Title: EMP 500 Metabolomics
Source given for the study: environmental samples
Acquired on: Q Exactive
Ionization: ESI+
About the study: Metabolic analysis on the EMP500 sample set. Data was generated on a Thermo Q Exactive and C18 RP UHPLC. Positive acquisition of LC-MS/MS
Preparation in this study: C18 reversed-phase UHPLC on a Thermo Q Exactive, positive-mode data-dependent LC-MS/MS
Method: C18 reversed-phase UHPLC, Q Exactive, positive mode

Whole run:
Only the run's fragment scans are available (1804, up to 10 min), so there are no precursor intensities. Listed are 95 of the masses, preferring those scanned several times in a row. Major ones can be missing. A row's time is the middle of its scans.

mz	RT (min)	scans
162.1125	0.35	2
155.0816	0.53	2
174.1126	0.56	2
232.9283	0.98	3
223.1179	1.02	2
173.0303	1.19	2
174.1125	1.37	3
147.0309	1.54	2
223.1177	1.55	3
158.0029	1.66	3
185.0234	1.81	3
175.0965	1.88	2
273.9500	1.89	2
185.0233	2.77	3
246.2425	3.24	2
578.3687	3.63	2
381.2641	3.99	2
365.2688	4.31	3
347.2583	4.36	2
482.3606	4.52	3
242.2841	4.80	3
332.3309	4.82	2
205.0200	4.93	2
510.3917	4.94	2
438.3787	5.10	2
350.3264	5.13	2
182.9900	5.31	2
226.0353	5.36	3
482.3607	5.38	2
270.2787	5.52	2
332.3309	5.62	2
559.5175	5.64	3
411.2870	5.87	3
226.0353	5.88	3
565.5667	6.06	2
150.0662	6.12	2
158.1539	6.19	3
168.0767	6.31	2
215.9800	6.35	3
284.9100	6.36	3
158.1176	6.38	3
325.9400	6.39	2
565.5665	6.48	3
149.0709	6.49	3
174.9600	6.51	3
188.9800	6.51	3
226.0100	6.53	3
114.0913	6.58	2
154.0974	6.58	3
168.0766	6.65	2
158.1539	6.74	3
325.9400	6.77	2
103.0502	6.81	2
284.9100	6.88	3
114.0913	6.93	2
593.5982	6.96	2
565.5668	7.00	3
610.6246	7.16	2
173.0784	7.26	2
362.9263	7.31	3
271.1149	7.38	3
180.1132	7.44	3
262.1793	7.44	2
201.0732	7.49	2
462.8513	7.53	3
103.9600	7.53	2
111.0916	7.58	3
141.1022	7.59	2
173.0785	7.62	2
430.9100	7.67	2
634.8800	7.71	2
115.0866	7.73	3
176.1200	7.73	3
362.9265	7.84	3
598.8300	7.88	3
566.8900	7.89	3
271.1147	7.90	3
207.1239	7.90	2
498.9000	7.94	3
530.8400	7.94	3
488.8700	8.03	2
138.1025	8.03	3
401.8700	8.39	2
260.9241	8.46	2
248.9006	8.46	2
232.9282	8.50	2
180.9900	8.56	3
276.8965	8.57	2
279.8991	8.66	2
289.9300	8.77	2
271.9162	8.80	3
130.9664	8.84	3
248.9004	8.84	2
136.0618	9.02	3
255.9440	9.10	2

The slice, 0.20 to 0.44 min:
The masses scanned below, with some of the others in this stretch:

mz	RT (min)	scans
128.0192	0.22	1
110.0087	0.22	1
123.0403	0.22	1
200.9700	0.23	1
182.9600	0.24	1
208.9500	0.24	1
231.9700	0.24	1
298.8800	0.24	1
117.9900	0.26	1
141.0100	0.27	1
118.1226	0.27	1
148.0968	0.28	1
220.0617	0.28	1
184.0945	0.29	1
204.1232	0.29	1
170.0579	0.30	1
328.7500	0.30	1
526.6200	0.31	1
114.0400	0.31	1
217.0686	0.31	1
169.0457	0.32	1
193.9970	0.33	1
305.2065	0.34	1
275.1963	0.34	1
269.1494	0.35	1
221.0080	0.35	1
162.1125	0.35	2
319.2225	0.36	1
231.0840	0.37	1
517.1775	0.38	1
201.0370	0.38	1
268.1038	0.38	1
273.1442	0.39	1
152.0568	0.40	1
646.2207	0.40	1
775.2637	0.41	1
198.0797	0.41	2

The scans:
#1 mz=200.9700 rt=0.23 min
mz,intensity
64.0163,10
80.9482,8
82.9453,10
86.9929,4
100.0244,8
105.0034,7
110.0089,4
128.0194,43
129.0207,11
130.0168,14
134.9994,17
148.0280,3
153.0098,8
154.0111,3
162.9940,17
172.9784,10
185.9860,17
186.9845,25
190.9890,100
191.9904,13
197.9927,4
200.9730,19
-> Reads as inorganic or metal-containing ion. A better scan would help confirm this. Confidence 0.78.

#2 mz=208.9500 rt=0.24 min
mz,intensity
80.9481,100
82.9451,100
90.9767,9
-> Reads as inorganic or metal-containing ion. Confidence 0.65.

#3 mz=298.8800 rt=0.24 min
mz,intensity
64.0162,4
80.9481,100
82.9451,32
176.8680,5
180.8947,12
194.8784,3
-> Reads as inorganic or metal-containing ion. Confidence 0.80.

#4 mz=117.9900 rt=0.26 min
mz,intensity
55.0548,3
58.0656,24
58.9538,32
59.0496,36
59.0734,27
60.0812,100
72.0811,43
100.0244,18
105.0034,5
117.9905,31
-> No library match. No confident formula.

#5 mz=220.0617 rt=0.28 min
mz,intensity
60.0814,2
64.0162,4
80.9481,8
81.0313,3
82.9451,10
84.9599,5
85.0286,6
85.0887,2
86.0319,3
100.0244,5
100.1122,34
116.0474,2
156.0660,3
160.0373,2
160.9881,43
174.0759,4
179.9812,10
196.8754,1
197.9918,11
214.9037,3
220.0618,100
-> Best ion formula, uncertain: C6H15NNaO4S+. Another ion of the same compound would help confirm this. Confidence 0.78.
Peak assignments:
m/z 220.0618 C6H15NNaO4S+ (precursor)
m/z 160.9881 C3H6NaO4S+ loss of C3H9N
m/z 100.1122 C6H14N+
m/z 85.0286 C4H5O2+
m/z 81.0313 C3H6NaO+
m/z 60.0814 C3H10N+

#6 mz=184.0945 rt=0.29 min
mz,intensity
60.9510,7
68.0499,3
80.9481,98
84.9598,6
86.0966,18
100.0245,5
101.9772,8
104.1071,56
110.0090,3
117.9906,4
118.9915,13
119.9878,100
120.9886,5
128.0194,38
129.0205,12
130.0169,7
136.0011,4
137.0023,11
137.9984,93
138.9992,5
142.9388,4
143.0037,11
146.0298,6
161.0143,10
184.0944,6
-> Best ion formula, uncertain: C7H15NNaO3+. A better scan would help confirm this. Some main peaks are unassigned, so the spectrum may be mixed.

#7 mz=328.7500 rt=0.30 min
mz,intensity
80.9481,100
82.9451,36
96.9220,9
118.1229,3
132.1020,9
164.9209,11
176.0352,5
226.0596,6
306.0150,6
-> Reads as inorganic or metal-containing ion. Confidence 0.80.

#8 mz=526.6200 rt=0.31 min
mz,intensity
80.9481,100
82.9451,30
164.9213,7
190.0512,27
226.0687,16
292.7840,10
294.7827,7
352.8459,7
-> Reads as inorganic or metal-containing ion. Confidence 0.80.

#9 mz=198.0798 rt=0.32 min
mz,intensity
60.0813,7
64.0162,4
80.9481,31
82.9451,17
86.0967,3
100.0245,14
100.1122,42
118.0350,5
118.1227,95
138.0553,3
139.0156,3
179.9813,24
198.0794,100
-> Best ion formula, uncertain: C6H16NO4S+. A better scan would help confirm this. Confidence 0.82.
Candidates for C6H16NO4S [M]+, with the chance of each:
CC(C[N+](C)(C)C)OS(=O)(=O)O (in silico), p=0.15
not listed, p=0.85
Peak assignments:
m/z 198.0794 C6H16NO4S+ (precursor)
m/z 118.1227 C6H16NO+ loss of SO3
m/z 100.1122 C6H14N+ loss of H2O4S
m/z 60.0813 C3H10N+

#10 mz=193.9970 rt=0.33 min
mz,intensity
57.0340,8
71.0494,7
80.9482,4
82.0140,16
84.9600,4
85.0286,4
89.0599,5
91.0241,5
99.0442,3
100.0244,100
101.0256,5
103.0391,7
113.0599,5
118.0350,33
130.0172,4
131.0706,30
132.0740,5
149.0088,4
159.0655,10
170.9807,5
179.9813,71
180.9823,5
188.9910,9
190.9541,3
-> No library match. No confident formula.

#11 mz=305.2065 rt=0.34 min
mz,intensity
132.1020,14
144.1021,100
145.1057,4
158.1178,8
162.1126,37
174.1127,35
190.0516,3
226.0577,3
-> Best ion formula, uncertain: C14H29N2O5+. Confidence 0.86. Likely class: Carboxylic acids and derivatives.
Candidates for C14H28N2O5 [M+H]+, with the chance of each:
CCC(C)C(N)C(=O)OCOCOC(=O)C(N)C(C)CC, p=0.09
CC(C)CC(N)C(=O)OCOCOC(=O)C(N)CC(C)C (in silico), p=0.04
not listed, p=0.87
Peak assignments:
m/z 174.1127 C8H16NO3+
m/z 162.1126 C7H16NO3+
m/z 158.1178 C8H16NO2+
m/z 144.1021 C7H14NO2+
m/z 132.1020 C6H14NO2+

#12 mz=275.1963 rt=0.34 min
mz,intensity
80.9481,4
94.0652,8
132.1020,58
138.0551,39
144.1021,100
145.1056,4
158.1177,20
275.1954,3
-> Best ion formula, uncertain: C13H27N2O4+. Confidence 0.55. Likely class: Carboxylic acids and derivatives.
Peak assignments:
m/z 275.1954 C13H27N2O4+ (precursor)
m/z 158.1177 C8H16NO2+
m/z 144.1021 C7H14NO2+
m/z 138.0551 C7H8NO2+
m/z 132.1020 C6H14NO2+
m/z 94.0652 C6H8N+

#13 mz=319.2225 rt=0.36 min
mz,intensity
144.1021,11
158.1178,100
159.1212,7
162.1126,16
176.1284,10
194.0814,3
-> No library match. Candidate ion formulas, none certain: C15H31N2O5+ 0.71. If right, neutral C15H30N2O5, [M+H]+. If C15H31N2O5+: assigned ions: 176.1284 C8H18NO3+, 162.1126 C7H16NO3+, 158.1178 C8H16NO2+, 144.1021 C7H14NO2+.

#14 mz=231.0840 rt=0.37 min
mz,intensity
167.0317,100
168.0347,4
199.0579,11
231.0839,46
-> C8H16NaO6+; most likely C8H16O6 as [M+Na]+. No structure assigned. A better scan would help confirm this. Confidence 0.72.
Candidates for C8H16O6 [M+Na]+, with the chance of each:
Eleutheroside C, CCOC1OC(CO)C(O)C(O)C1O, p=0.28
Ethyl alpha-fructofuranoside, CCOC1(CO)OC(CO)C(O)C1O, p=0.07
not listed, p=0.65
Peak assignments:
m/z 231.0839 C8H16NaO6+ (precursor)
m/z 199.0579 C7H12NaO5+ loss of CH4O

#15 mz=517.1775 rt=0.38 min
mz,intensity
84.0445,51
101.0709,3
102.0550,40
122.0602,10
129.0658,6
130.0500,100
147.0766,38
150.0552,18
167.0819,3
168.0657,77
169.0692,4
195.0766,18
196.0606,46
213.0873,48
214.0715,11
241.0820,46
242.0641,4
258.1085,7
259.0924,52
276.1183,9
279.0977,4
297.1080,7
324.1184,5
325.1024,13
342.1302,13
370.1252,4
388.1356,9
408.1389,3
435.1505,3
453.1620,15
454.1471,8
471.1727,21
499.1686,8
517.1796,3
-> Best ion formula, uncertain: C20H29N4O12+. Confidence 0.80.
Peak assignments:
m/z 517.1796 C20H29N4O12+ (precursor)
m/z 499.1686 C20H27N4O11+ loss of H2O
m/z 471.1727 C19H27N4O10+ loss of CH2O2
m/z 454.1471 C19H24N3O10+ loss of CH5NO2
m/z 453.1620 C19H25N4O9+ loss of CH2O2 + H2O
m/z 388.1356 C15H22N3O9+
m/z 370.1252 C15H20N3O8+
m/z 342.1302 C14H20N3O7+
m/z 325.1024 C14H17N2O7+
m/z 324.1184 C14H18N3O6+
m/z 297.1080 C13H17N2O6+
m/z 279.0977 C13H15N2O5+
m/z 276.1183 C10H18N3O6+
m/z 259.0924 C10H15N2O6+
m/z 258.1085 C10H16N3O5+
m/z 241.0820 C10H13N2O5+
m/z 214.0715 C9H12NO5+
m/z 213.0873 C9H13N2O4+
m/z 196.0606 C9H10NO4+
m/z 195.0766 C9H11N2O3+
m/z 168.0657 C8H10NO3+
m/z 150.0552 C8H8NO2+
m/z 147.0766 C5H11N2O3+
m/z 130.0500 C5H8NO3+
m/z 129.0658 C5H9N2O2+
m/z 122.0602 C7H8NO+
m/z 102.0550 C4H8NO2+
m/z 84.0445 C4H6NO+

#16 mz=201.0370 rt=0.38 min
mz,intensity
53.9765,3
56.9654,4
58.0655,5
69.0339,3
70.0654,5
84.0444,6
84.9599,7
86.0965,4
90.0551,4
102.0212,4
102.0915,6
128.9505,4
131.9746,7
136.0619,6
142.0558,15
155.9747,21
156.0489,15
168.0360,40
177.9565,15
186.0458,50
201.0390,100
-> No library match. No confident formula. Low-mass fragments fit 69.0339 C4H5O+.

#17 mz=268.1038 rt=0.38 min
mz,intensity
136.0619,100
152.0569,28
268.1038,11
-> [M+H]+ of C10H13N5O4; best candidate, uncertain: Adenosine, Nc1ncnc2c1ncn2C1OC(CO)C(O)C1O. Confidence 0.68. Likely class: Purine nucleosides.
Candidates for C10H13N5O4 [M+H]+, with the chance of each:
Adenosine, Nc1ncnc2c1ncn2C1OC(CO)C(O)C1O, p=0.68
not listed, p=0.32
Peak assignments:
m/z 268.1038 C10H14N5O4+ (precursor)
m/z 152.0569 C5H6N5O+
m/z 136.0619 C5H6N5+

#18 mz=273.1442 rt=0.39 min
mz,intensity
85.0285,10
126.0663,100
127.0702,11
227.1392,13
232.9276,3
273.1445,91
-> Best ion formula, uncertain: C12H21N2O5+. A better scan would help confirm this.

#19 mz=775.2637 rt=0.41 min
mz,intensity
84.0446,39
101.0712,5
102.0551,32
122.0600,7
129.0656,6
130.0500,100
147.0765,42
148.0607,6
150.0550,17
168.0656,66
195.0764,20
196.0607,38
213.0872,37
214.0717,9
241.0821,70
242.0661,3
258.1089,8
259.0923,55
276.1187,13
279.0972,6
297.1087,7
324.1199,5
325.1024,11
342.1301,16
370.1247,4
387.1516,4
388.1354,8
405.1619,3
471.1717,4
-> C30H43N6O18+; most likely C30H42N6O18 as [M+H]+. No structure assigned. Confidence 0.89.
Peak assignments:
m/z 342.1301 C14H20N3O7+
m/z 324.1199 C14H18N3O6+
m/z 279.0972 C13H15N2O5+
m/z 276.1187 C10H18N3O6+
m/z 259.0923 C10H15N2O6+
m/z 258.1089 C10H16N3O5+
m/z 195.0764 C9H11N2O3+
m/z 168.0656 C8H10NO3+
m/z 150.0550 C8H8NO2+
m/z 148.0607 C5H10NO4+
m/z 147.0765 C5H11N2O3+
m/z 130.0500 C5H8NO3+
m/z 129.0656 C5H9N2O2+
m/z 122.0600 C7H8NO+
m/z 102.0551 C4H8NO2+
m/z 101.0712 C4H9N2O+
m/z 84.0446 C4H6NO+

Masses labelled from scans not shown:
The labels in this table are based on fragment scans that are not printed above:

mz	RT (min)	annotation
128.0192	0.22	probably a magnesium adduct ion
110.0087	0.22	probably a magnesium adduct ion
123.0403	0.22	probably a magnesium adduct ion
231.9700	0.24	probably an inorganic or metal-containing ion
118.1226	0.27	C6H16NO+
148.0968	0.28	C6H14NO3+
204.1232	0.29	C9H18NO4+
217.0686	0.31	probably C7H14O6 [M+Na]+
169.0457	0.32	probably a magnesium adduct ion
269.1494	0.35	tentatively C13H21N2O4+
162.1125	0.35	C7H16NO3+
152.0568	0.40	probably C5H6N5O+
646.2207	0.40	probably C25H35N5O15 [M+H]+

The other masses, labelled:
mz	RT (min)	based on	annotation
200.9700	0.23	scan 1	probably an inorganic or metal-containing ion
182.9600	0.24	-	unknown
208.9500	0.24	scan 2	probably an inorganic or metal-containing ion
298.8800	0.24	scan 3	probably an inorganic or metal-containing ion
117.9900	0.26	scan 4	unknown
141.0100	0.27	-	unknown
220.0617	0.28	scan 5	tentatively C6H15NNaO4S+
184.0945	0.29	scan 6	tentatively C7H15NNaO3+ (the spectrum may be mixed)
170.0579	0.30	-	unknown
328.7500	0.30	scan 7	probably an inorganic or metal-containing ion
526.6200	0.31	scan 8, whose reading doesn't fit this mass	unknown
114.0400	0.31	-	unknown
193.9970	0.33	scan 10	unknown
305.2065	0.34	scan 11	tentatively C14H29N2O5+
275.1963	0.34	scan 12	tentatively C13H27N2O4+
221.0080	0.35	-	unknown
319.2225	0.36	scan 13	unknown
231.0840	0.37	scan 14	probably C8H16O6 [M+Na]+
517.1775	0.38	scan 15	tentatively C20H29N4O12+
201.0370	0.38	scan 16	unknown
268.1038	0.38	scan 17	tentatively Adenosine, C10H13N5O4 [M+H]+
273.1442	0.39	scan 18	tentatively C12H21N2O5+
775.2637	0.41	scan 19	probably C30H42N6O18 [M+H]+
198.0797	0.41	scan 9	tentatively C6H16NO4S+